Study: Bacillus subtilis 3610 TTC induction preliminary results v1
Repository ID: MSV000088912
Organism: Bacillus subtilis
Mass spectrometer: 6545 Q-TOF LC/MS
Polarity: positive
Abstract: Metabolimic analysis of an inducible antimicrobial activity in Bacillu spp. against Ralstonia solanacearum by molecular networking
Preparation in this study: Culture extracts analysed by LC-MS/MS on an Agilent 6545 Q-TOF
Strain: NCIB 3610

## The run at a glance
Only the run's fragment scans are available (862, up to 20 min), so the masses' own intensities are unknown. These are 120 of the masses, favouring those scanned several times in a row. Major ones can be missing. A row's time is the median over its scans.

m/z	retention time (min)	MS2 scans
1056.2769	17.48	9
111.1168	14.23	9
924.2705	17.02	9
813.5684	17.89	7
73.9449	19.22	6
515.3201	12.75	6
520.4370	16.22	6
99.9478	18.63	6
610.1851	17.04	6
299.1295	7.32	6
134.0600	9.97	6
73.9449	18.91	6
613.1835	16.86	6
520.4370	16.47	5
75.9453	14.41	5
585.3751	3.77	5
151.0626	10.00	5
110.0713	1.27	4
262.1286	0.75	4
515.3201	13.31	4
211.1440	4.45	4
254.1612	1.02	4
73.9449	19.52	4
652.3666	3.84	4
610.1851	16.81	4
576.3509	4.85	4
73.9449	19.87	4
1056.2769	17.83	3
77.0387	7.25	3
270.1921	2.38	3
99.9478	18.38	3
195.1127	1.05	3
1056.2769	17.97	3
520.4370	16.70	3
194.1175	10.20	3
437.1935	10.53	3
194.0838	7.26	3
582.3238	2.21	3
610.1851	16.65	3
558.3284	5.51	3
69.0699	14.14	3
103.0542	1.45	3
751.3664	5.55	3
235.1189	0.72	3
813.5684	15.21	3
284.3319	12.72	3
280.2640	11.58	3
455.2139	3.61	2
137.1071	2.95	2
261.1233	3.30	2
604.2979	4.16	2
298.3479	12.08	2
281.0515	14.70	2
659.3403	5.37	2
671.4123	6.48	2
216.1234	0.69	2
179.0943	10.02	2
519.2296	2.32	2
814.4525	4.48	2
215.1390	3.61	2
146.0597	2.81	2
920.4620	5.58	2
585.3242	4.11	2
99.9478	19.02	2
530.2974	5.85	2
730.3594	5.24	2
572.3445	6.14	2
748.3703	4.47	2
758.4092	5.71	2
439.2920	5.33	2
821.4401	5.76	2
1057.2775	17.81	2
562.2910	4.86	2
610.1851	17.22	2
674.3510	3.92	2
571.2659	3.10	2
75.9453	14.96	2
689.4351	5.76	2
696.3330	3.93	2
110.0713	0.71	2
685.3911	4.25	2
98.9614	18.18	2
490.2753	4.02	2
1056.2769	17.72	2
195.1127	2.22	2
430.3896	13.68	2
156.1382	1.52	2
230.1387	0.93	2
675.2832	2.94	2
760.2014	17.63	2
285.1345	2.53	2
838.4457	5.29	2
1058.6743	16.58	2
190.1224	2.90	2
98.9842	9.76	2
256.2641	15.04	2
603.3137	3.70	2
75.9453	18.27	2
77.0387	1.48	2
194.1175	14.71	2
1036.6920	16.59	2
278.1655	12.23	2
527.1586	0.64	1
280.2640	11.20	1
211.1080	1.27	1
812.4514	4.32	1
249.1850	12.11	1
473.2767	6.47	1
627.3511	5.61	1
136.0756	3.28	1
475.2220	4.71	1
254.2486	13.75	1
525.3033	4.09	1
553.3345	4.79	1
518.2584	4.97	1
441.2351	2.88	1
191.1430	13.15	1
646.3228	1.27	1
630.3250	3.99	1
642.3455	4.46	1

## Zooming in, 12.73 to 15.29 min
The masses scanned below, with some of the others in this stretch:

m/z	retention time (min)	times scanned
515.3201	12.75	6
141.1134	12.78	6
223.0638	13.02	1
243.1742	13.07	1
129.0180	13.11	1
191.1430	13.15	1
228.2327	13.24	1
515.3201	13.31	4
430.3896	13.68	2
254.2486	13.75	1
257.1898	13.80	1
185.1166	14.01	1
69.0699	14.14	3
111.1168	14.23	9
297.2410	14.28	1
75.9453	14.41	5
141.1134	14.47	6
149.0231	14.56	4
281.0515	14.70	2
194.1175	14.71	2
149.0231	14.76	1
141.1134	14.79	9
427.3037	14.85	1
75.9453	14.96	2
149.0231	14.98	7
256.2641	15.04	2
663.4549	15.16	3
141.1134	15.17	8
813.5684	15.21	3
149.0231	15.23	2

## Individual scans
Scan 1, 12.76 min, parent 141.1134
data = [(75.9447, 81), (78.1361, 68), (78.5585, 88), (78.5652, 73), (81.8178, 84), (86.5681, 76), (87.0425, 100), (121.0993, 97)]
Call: Likely formula C6H12N4 ([M+H]+, ion C6H13N4+). Some main peaks are unassigned, so the spectrum may be mixed.

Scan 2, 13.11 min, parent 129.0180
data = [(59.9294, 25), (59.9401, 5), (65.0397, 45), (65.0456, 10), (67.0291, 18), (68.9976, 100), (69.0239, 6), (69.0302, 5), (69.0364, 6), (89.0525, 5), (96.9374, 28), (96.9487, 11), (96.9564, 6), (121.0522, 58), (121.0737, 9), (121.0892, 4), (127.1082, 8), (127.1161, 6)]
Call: Ion formula probably C5H5O4+.

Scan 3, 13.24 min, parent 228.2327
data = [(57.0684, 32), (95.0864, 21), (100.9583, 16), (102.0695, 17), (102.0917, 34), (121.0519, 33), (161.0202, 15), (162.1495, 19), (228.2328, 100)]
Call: [M+H]+ of C14H29NO; a weak lead is Tetradecanamide, CCCCCCCCCCCCCC(N)=O or something close to it.

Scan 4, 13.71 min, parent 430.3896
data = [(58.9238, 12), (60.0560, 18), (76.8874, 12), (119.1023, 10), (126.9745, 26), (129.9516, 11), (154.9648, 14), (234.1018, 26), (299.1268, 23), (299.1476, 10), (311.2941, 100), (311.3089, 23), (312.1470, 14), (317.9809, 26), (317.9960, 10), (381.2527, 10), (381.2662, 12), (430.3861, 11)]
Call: Ion formula probably C25H52NO4+. Some main peaks are unassigned, so the spectrum may be mixed.

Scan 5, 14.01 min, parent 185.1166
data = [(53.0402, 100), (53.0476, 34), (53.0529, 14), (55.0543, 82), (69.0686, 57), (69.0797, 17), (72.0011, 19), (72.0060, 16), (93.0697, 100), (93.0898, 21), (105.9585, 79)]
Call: Composition C10H17O3+; not identified further. This scan alone may not settle the call. Some main peaks are unassigned, so the spectrum may be mixed.

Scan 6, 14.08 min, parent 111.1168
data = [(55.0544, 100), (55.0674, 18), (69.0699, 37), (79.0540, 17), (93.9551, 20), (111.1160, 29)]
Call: Composition C8H15+; not identified further. Estimated probability 1.00.
Peak formulas, by exact mass:
- 55.0544: C4H7+ (C4H8 lost)
- 69.0699: C5H9+ (C3H6 lost)
- 111.1160: C8H15+ precursor

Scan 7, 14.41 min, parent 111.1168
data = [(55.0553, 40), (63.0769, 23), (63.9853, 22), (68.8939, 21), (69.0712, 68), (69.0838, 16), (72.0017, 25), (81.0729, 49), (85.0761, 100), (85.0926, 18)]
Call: Composition C8H15+; not identified further. Some main peaks are unassigned, so the spectrum may be mixed.

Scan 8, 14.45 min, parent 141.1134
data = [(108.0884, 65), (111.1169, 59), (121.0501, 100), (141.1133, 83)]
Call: Likely formula C6H12N4 ([M+H]+, ion C6H13N4+). Some main peaks are unassigned, so the spectrum may be mixed.

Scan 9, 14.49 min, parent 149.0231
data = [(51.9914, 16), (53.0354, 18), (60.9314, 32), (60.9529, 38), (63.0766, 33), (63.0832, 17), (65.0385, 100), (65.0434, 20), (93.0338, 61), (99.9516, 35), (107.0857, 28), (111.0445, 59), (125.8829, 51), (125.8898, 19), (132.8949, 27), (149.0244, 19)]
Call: Composition C8H5O3+; not identified further. Some main peaks are unassigned, so the spectrum may be mixed.

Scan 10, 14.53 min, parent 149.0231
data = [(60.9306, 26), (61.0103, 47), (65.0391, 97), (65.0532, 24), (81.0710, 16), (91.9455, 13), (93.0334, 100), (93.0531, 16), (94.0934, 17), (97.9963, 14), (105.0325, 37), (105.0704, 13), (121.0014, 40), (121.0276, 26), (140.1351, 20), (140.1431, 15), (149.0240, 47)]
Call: Composition C8H5O3+; not identified further.

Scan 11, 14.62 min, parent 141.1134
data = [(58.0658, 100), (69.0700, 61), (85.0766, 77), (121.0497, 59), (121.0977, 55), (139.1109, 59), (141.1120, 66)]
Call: [M+H]+ of C6H12N4; best candidate, uncertain: Methenamine, C1N2CN3CN1CN(C2)C3. Estimated probability 0.62.
Peak formulas, by exact mass:
- 58.0658: C3H8N+ (C3H5N3 lost)
- 85.0766: C4H9N2+ (C2H4N2 lost)
- 141.1120: C6H13N4+ precursor
Possible structures for C6H12N4 [M+H]+ (probability):
- Methenamine, C1N2CN3CN1CN(C2)C3, p=62%
- (2-hydrazinylidenecyclohexylidene)hydrazine, NN=C1CCCCC1=NN, p=4%
- CN1C(=N)NC2CNC1C2 (in silico), p=3%
- not listed, p=31%

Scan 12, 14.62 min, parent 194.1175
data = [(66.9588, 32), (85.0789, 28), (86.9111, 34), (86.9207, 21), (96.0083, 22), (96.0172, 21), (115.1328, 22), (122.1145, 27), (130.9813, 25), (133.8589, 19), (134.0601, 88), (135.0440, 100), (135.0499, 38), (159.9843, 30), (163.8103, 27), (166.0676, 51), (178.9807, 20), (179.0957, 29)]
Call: Likely formula C11H15NO2 ([M+H]+, ion C11H16NO2+). Some main peaks are unassigned, so the spectrum may be mixed.

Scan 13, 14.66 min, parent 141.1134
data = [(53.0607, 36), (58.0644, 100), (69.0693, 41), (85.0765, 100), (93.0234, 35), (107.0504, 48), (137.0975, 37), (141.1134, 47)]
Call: [M+H]+ of C6H12N4; best candidate, uncertain: Methenamine, C1N2CN3CN1CN(C2)C3. Estimated probability 0.56.
Peak formulas, by exact mass:
- 58.0644: C3H8N+ (C3H5N3 lost)
- 85.0765: C4H9N2+ (C2H4N2 lost)
- 141.1134: C6H13N4+ precursor
Possible structures for C6H12N4 [M+H]+ (probability):
- Methenamine, C1N2CN3CN1CN(C2)C3, p=56%
- N,N,4,5-tetramethyltriazol-1-amine, Cc1nnn(N(C)C)c1C, p=6%
- not listed, p=38%

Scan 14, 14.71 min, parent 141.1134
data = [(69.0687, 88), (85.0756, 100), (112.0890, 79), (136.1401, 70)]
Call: Composition C6H13N4+; not identified further. This scan alone may not settle the call.

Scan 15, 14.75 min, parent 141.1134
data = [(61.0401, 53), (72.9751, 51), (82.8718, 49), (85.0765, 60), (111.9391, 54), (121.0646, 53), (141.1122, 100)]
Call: [M+H]+ of C6H12N4; best candidate, uncertain: Methenamine, C1N2CN3CN1CN(C2)C3. Some main peaks are unassigned, so the spectrum may be mixed.

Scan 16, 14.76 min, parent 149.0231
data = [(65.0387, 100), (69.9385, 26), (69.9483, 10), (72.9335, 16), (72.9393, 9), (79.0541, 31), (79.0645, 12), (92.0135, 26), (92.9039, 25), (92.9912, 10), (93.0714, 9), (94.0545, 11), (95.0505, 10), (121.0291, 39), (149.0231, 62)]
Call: Composition C8H5O3+; not identified further.

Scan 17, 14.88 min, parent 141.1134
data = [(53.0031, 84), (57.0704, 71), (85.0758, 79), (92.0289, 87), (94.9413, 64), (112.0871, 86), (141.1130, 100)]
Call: Composition C6H13N4+; not identified further. Estimated probability 0.99.
Peak formulas, by exact mass:
- 57.0704: C4H9+ (C2H4N4 lost)
- 85.0758: C4H9N2+ (C2H4N2 lost)
- 112.0871: C5H10N3+ (CH3N lost)
- 141.1130: C6H13N4+ precursor

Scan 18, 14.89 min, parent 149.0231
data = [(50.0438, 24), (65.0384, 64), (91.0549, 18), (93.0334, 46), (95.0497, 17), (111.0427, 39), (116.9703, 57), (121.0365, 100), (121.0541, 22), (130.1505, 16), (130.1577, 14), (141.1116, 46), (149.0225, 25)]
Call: Composition C8H5O3+; not identified further. Some main peaks are unassigned, so the spectrum may be mixed.

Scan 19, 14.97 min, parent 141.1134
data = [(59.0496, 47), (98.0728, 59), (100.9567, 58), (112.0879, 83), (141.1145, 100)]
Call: Composition C6H13N4+; not identified further. This scan alone may not settle the call.

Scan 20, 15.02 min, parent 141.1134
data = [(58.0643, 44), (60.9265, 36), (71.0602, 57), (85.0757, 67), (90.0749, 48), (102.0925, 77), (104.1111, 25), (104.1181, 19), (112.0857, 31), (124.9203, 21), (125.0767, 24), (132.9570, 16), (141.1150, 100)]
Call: Possibly a dimer of the ion at 71.0602.

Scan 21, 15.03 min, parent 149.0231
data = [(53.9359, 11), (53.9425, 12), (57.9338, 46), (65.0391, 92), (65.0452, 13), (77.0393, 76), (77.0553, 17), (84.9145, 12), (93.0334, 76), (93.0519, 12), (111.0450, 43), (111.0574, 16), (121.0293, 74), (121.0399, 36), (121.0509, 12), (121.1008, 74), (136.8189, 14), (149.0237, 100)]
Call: Candidate ion formulas, none certain: C8H5O3+, score 0.78. The first would be C8H4O3 as [M+H]+. Assuming C8H5O3+: peaks explained: 121.0293 C7H5O2+, 93.0334 C6H5O+, 77.0393 C6H5+, 65.0391 C5H5+. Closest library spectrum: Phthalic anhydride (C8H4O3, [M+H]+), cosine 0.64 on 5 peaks; too weak to name it.

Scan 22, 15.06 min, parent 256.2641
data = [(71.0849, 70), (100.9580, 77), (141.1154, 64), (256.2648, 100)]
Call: Ion formula probably C16H34NO+. This scan alone may not settle the call.

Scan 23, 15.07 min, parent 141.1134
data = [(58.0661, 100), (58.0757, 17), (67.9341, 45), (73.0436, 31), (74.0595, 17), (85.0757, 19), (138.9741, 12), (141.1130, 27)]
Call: Composition C6H13N4+; not identified further. This scan alone may not settle the call.

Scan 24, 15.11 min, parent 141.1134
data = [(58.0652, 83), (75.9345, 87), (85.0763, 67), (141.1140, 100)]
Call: Likely formula C6H12N4 ([M+H]+, ion C6H13N4+). Estimated probability 0.97.
Peak formulas, by exact mass:
- 58.0652: C3H8N+ (C3H5N3 lost)
- 85.0763: C4H9N2+ (C2H4N2 lost)
- 141.1140: C6H13N4+ precursor
Possible structures for C6H12N4 [M+H]+ (probability):
- Methenamine, C1N2CN3CN1CN(C2)C3, p=32%
- CN1C(=N)NC2CNC1C2 (in silico), p=3%
- not listed, p=65%

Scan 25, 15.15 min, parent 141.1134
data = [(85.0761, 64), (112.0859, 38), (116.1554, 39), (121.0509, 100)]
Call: Likely formula C6H12N4 ([M+H]+, ion C6H13N4+). Some main peaks are unassigned, so the spectrum may be mixed.

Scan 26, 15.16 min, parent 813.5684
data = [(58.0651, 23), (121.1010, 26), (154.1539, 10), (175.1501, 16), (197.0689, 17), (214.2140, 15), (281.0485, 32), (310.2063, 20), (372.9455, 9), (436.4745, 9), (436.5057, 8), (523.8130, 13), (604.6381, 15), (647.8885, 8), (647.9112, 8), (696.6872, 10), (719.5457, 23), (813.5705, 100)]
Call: No confident match or formula.

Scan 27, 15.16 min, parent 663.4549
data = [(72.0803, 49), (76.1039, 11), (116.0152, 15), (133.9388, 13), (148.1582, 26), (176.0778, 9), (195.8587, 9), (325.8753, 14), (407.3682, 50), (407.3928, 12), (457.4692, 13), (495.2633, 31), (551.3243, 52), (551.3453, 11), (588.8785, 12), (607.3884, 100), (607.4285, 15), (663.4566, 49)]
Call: [M+H]+ of C42H63O4P; a weak lead is Tris(2,4-di-tert-butylphenyl)phosphate, CC(C)(C)c1ccc(OP(=O)(Oc2ccc(C(C)(C)C)cc2C(C)(C)C)Oc2ccc(C(C)(C)C)cc2C(C)(C)C)c(C(C)(C)C)c1 or something close to it.

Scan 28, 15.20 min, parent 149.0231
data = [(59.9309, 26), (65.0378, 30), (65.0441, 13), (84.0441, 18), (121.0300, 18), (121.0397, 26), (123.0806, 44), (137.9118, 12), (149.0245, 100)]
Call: Composition C8H5O3+; not identified further.

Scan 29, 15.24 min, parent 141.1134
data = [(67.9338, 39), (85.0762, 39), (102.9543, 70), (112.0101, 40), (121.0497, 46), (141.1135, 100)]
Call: Ion formula probably C6H13N4+. Some main peaks are unassigned, so the spectrum may be mixed.

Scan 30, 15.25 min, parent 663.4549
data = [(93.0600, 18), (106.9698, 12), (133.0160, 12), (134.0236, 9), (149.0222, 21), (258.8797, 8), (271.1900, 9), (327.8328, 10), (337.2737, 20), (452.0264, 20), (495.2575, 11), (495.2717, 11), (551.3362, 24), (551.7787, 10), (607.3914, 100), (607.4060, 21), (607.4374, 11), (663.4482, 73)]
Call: Likely formula C42H63O4P ([M+H]+, ion C42H64O4P+).

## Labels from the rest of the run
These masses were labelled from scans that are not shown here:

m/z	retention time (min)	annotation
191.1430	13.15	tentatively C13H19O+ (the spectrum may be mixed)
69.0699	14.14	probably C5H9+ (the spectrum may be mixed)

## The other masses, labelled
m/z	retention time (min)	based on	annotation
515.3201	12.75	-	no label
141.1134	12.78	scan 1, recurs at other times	probably C6H12N4 [M+H]+ (the spectrum may be mixed) (perhaps background, or a peak's tail)
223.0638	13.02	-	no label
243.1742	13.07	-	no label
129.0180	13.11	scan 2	tentatively C5H5O4+
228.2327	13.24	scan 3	tentatively Tetradecanamide or an isomer, C14H29NO [M+H]+, usually a lab contaminant
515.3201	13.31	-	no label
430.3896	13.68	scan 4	tentatively C25H52NO4+ (the spectrum may be mixed)
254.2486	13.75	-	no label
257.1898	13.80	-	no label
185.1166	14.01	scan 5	probably C10H17O3+ (the spectrum may be mixed)
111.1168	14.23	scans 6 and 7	C8H15+
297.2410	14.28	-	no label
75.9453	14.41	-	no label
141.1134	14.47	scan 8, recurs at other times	probably C6H12N4 [M+H]+ (the spectrum may be mixed) (perhaps background, or a peak's tail)
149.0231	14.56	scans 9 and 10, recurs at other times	probably C8H5O3+ (the spectrum may be mixed) (perhaps background, or a peak's tail)
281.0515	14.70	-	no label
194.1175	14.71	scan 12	probably C11H15NO2 [M+H]+ (the spectrum may be mixed)
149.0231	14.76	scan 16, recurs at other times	probably C8H5O3+ (perhaps background, or a peak's tail)
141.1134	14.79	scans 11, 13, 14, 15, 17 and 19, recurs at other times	tentatively Methenamine, C6H12N4 [M+H]+, usually a lab contaminant (perhaps background, or a peak's tail)
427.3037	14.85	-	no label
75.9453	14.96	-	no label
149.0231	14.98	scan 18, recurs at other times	probably C8H5O3+ (the spectrum may be mixed) (perhaps background, or a peak's tail)
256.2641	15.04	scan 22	tentatively C16H34NO+
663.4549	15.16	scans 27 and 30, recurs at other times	tentatively Tris(2,4-di-tert-butylphenyl)phosphate or an isomer, C42H63O4P [M+H]+, usually a lab contaminant (perhaps background, or a peak's tail)
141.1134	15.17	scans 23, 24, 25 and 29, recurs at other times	probably C6H12N4 [M+H]+ (perhaps background, or a peak's tail)
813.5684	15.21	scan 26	no label
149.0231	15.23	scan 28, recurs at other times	probably C8H5O3+ (perhaps background, or a peak's tail)